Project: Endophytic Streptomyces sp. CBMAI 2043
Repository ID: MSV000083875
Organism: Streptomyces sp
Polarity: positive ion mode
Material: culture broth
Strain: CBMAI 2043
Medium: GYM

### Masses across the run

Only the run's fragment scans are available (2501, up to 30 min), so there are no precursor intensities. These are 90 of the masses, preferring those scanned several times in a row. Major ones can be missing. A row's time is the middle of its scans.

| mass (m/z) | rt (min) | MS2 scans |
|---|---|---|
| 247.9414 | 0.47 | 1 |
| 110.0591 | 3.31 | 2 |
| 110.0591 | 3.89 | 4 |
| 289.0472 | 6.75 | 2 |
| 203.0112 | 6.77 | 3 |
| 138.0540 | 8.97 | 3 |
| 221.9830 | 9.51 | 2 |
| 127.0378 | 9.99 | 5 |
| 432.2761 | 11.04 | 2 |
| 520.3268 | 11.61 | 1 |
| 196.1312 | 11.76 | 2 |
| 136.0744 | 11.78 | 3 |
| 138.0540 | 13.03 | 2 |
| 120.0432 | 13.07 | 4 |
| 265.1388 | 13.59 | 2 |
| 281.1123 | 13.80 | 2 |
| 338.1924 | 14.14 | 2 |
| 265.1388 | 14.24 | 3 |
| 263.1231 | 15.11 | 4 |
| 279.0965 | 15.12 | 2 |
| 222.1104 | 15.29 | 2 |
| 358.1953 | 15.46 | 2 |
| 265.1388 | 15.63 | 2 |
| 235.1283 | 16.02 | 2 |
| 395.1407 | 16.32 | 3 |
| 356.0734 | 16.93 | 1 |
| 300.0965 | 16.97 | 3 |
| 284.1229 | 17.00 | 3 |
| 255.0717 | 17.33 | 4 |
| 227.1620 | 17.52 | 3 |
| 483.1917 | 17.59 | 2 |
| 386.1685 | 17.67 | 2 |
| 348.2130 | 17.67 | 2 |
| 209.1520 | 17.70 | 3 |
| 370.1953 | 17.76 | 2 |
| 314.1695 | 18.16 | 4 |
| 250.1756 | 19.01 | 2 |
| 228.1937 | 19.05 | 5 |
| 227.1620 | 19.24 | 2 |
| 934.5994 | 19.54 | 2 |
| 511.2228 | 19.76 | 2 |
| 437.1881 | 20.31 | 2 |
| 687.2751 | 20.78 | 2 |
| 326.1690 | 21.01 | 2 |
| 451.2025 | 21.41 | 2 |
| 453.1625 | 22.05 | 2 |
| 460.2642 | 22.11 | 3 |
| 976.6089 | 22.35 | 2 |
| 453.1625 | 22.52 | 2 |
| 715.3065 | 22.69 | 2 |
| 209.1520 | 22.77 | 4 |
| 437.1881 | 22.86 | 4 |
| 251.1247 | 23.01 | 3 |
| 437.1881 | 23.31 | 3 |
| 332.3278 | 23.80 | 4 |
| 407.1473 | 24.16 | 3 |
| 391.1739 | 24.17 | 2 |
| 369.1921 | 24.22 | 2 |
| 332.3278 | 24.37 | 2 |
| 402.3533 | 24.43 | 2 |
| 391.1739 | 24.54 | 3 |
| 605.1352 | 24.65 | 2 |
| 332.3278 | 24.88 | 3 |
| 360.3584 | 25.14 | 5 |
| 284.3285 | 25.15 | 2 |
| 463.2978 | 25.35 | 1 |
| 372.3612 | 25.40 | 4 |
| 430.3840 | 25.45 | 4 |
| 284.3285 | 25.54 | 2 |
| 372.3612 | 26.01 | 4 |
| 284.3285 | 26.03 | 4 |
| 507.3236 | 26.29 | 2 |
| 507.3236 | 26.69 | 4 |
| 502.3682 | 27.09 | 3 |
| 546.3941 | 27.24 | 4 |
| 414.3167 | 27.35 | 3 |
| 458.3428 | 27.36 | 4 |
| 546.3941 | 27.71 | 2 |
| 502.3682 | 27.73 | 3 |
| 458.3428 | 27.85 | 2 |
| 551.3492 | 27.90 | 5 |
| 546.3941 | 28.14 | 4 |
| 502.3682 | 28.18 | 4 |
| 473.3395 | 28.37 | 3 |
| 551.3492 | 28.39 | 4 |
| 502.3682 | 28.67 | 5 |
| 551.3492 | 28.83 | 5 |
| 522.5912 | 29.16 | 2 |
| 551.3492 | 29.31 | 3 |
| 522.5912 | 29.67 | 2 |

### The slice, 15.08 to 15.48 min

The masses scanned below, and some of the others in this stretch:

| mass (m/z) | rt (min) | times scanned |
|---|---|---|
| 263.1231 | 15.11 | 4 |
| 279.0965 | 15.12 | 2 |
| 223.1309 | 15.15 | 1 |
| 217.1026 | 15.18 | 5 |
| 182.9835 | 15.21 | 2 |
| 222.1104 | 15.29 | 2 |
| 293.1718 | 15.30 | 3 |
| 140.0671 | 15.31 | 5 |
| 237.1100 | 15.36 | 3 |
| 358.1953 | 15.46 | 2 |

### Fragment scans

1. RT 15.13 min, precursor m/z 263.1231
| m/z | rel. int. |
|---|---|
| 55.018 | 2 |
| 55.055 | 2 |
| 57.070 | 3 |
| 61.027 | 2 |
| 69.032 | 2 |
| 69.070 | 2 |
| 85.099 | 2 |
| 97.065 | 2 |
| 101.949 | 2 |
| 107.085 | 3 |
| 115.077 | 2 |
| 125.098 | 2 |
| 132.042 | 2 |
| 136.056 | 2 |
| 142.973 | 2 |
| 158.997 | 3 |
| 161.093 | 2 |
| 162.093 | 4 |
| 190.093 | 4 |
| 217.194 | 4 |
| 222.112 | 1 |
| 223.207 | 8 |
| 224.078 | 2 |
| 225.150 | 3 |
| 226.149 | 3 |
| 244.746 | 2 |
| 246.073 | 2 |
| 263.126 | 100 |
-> Ion formula probably C13H20NaO4+.

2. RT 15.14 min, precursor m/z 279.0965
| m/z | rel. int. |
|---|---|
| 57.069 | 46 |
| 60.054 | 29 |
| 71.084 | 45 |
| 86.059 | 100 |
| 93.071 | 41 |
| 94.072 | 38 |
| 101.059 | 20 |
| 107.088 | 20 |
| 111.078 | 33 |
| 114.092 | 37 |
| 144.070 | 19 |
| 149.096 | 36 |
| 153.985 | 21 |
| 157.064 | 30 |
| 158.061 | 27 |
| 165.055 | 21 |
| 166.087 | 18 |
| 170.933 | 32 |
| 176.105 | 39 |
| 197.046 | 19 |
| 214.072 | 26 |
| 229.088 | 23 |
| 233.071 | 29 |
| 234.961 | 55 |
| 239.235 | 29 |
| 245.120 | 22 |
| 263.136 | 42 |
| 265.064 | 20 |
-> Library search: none. No formula scored well. Fragments with one fitting formula: 166.087 C9H12NO2+, 57.069 C4H9+.

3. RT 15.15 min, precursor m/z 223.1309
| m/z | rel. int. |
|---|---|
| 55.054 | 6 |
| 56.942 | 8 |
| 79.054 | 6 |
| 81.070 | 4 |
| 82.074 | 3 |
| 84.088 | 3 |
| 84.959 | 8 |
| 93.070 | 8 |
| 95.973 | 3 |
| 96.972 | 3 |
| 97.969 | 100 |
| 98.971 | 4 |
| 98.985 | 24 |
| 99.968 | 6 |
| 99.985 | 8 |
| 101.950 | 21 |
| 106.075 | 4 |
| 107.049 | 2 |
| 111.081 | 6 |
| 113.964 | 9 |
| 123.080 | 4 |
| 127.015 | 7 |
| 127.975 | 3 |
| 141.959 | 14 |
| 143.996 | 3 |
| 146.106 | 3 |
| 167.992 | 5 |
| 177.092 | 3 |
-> Ion formula probably C13H19O3+. Much of the strong signal is not assigned to this ion.

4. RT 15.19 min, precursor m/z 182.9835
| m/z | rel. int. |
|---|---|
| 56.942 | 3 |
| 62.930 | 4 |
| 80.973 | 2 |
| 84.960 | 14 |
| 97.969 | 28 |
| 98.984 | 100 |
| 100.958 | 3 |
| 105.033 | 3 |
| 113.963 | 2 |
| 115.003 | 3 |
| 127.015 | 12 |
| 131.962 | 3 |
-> Reads as inorganic or metal-containing ion.

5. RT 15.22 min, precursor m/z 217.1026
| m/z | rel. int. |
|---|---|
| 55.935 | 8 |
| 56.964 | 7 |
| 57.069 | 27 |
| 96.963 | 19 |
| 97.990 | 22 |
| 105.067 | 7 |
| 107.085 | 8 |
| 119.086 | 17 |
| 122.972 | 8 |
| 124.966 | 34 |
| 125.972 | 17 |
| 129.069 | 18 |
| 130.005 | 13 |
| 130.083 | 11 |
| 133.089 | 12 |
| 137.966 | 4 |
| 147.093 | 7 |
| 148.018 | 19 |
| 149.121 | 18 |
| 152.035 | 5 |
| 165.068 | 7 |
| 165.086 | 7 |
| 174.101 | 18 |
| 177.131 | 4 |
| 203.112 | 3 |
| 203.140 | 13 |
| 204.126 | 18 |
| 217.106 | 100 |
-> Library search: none. No formula scored well. Fragments with one fitting formula: 129.069 C10H9+, 107.085 C8H11+.

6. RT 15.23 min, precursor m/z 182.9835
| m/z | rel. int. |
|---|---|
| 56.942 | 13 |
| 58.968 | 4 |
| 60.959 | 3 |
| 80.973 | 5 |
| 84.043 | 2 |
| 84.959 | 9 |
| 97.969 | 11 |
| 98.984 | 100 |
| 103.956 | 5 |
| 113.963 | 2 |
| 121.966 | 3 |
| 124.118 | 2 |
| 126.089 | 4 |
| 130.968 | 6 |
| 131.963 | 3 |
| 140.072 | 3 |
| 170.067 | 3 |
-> Reads as inorganic or metal-containing ion.

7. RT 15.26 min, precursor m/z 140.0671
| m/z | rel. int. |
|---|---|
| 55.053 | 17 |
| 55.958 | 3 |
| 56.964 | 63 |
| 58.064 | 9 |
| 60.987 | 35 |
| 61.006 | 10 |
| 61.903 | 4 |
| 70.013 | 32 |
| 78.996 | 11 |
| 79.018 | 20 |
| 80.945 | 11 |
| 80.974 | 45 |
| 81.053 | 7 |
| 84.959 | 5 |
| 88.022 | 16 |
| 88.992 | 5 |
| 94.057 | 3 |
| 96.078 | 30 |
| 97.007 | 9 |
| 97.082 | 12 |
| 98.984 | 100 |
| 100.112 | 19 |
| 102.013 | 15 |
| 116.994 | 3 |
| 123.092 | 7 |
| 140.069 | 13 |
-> Ion formula probably C5H11NNaO2+. The call may need more than this one scan. Much of the strong signal is not assigned to this ion.

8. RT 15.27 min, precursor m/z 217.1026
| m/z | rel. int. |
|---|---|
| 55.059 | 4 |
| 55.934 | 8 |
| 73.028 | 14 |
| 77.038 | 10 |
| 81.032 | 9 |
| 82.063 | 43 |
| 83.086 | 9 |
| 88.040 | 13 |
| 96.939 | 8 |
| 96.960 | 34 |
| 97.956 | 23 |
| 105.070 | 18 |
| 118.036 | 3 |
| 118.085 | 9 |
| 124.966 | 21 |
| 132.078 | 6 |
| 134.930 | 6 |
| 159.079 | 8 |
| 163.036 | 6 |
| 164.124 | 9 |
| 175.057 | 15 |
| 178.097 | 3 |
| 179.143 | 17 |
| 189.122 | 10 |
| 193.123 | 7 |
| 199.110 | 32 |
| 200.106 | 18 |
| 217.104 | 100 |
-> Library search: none. No formula scored well. Precursor loses C3H6 to 175.057. Fragments with one fitting formula: 105.070 C8H9+, 88.040 C3H6NO2+, 83.086 C6H11+, 77.038 C6H5+.

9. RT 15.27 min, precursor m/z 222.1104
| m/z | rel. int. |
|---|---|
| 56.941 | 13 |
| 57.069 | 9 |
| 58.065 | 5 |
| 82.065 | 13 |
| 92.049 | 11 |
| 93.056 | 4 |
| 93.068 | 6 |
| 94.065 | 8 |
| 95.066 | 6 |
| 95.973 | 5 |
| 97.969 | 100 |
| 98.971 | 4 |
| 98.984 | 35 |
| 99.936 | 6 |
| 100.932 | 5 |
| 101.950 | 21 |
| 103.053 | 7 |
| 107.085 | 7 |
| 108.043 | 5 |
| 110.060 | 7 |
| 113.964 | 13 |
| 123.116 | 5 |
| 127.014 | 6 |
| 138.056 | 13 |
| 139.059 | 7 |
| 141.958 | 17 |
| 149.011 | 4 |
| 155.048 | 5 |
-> Ion formula probably C12H16NO3+. The call may need more than this one scan. Much of the strong signal is not assigned to this ion.

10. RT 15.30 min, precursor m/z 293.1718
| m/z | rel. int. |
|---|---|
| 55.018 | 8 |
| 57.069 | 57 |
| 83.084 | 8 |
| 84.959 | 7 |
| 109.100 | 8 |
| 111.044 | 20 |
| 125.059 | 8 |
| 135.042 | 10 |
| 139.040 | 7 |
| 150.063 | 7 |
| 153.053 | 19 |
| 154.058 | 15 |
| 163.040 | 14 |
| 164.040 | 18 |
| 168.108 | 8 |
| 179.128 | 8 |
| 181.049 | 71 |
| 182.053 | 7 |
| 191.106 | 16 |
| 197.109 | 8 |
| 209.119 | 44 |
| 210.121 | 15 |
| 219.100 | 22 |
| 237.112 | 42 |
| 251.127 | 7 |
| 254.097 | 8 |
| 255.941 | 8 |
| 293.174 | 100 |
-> Ion formula probably C17H25O4+. A better scan would help confirm this.
Peaks:
  55.018 C3H3O+
  57.069 C4H9+
  111.044 C6H7O2+
  125.059 C7H9O2+
  163.040 C9H7O3+
  179.128 C8H19O4+
  181.049 C9H9O4+
  191.106 C12H15O2+
  237.112 C13H17O4+
  251.127 C14H19O4+
  293.174 C17H25O4+ (precursor)

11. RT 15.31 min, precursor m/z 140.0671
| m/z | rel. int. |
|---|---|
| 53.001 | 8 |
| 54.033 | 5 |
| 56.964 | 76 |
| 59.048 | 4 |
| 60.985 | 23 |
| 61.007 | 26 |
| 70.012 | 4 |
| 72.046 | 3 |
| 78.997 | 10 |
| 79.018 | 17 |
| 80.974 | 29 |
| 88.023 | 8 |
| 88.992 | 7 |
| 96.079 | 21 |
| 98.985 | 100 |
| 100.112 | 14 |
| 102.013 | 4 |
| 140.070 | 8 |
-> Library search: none. No formula scored well. Precursor loses CO2 to 96.079.

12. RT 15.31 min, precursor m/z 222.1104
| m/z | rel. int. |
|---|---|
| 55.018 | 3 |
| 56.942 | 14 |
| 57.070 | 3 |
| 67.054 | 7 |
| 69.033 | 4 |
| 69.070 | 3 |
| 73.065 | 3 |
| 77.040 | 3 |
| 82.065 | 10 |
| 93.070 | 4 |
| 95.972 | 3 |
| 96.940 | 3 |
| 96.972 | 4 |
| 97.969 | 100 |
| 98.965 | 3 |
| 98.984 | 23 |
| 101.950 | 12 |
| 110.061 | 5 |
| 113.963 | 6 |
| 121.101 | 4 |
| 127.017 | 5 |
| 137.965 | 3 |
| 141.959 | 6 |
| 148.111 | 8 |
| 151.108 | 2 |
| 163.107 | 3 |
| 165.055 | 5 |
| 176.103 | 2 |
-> Ion formula probably C12H16NO3+. The call may need more than this one scan. Much of the strong signal is not assigned to this ion.

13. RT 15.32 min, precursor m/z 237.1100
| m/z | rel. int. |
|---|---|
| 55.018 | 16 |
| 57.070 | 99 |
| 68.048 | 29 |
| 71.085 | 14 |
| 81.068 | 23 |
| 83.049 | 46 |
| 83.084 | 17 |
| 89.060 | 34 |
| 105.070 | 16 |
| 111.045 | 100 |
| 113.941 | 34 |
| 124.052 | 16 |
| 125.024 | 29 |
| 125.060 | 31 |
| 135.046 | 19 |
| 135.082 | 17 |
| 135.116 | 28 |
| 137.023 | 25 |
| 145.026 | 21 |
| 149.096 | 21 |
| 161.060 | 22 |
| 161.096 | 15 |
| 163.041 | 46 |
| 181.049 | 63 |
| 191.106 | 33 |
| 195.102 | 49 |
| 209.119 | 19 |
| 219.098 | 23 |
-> The ion is C13H17O4+.
Structure candidates for C13H16O4 [M+H]+, most likely first:
  0.18 COc1cc2c(cc1OC)C(=O)CC(C)(C)O2
  0.82 something else
Peaks:
  55.018 C3H3O+
  57.070 C4H9+
  71.085 C5H11+
  83.049 C5H7O+
  89.060 C4H9O2+
  105.070 C8H9+
  124.052 C7H8O2+•
  125.024 C6H5O3+
  125.060 C7H9O2+
  135.116 C10H15+
  137.023 C7H5O3+
  149.096 C10H13O+
  161.060 C10H9O2+
  161.096 C11H13O+
  181.049 C9H9O4+
  191.106 C12H15O2+
  195.102 C11H15O3+

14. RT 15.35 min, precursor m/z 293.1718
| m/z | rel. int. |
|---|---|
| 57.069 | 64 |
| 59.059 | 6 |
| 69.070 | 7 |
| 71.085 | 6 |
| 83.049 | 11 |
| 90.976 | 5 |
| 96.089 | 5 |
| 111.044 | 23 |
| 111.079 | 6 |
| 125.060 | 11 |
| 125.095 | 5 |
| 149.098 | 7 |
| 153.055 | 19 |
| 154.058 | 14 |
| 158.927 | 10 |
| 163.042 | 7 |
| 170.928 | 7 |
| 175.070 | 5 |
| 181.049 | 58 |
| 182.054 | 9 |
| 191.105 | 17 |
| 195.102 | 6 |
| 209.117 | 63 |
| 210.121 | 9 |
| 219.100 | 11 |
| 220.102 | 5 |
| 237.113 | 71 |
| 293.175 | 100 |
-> Ion formula probably C17H25O4+. A better scan would help confirm this.
Peaks:
  57.069 C4H9+
  69.070 C5H9+
  71.085 C5H11+
  83.049 C5H7O+
  111.044 C6H7O2+
  125.060 C7H9O2+
  125.095 C8H13O+
  153.055 C8H9O3+
  181.049 C9H9O4+
  195.102 C11H15O3+
  209.117 C12H17O3+
  237.113 C13H17O4+
  293.175 C17H25O4+ (precursor)

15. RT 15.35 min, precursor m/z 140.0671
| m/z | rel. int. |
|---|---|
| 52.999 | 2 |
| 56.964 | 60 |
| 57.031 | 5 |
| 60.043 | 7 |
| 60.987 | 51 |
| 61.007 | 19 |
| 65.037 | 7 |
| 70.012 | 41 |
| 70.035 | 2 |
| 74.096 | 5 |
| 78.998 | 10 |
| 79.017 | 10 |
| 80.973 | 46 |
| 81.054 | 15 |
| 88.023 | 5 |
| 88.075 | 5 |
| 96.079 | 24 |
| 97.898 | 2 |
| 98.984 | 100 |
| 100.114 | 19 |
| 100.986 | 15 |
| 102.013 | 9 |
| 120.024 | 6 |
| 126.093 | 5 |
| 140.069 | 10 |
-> Ion formula probably C5H11NNaO2+. The call may need more than this one scan. Much of the strong signal is not assigned to this ion.

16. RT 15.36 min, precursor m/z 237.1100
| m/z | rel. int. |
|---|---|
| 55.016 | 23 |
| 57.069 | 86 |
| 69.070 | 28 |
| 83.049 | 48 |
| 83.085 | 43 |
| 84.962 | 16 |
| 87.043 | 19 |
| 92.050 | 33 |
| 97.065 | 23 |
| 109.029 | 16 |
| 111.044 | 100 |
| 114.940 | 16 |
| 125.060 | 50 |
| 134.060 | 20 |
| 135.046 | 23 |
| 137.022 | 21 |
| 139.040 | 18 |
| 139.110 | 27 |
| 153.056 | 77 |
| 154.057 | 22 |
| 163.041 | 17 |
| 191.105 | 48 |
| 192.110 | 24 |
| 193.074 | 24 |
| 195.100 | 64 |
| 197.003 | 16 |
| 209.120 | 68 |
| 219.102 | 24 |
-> The ion is C13H17O4+.

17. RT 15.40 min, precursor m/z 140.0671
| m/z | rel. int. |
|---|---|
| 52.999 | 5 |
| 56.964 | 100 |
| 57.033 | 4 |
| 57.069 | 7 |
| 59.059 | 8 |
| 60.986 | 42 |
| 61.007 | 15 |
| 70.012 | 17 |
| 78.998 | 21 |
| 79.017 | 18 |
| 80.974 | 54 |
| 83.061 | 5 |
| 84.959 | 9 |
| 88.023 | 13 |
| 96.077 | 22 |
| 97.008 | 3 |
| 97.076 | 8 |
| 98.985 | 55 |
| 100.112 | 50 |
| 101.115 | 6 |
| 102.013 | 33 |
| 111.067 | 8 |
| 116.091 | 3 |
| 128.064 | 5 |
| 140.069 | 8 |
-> Ion formula probably C5H11NNaO2+. The call may need more than this one scan. Much of the strong signal is not assigned to this ion.

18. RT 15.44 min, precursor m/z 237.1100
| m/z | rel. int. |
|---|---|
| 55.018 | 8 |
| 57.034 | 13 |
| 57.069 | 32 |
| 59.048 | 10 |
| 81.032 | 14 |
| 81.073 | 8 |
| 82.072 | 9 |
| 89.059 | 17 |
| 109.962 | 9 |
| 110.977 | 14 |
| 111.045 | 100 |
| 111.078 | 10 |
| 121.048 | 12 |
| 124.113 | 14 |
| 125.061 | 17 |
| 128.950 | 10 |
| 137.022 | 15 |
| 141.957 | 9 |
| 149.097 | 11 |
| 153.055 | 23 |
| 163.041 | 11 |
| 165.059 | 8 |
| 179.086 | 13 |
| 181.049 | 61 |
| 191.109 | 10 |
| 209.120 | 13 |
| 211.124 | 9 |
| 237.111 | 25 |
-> The ion is C13H17O4+.
Structure candidates for C13H16O4 [M+H]+, most likely first:
  0.24 Ethyl vanillin isobutyrate, CCOc1cc(C=O)ccc1OC(=O)C(C)C
  0.08 COc1cc2c(cc1OC)C(=O)CC(C)(C)O2
  0.05 CC(=O)c1c(O)cc(O)c(CC=C(C)C)c1O
  0.63 something else
Peaks:
  55.018 C3H3O+
  57.034 C3H5O+
  57.069 C4H9+
  59.048 C3H7O+
  89.059 C4H9O2+
  111.045 C6H7O2+
  121.048 C4H9O4+
  149.097 C10H13O+
  153.055 C8H9O3+
  181.049 C9H9O4+
  237.111 C13H17O4+ (precursor)

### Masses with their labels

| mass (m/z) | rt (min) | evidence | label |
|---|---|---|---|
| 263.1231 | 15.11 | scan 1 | tentatively C13H20NaO4+ |
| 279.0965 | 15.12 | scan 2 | not assigned |
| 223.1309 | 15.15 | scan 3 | tentatively C13H19O3+ (the spectrum may be mixed) |
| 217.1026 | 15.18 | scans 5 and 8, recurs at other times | not assigned (perhaps background, or a peak's tail) |
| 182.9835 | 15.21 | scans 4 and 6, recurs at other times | probably an inorganic or metal-containing ion (perhaps background, or a peak's tail) |
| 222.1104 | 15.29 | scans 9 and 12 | tentatively C12H16NO3+ (the spectrum may be mixed) |
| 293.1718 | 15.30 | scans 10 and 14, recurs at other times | tentatively C17H25O4+ (perhaps background, or a peak's tail) |
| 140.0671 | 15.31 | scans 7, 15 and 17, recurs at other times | tentatively C5H11NNaO2+ (the spectrum may be mixed) (perhaps background, or a peak's tail) |
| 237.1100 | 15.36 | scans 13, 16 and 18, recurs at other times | C13H17O4+ (perhaps background, or a peak's tail) |
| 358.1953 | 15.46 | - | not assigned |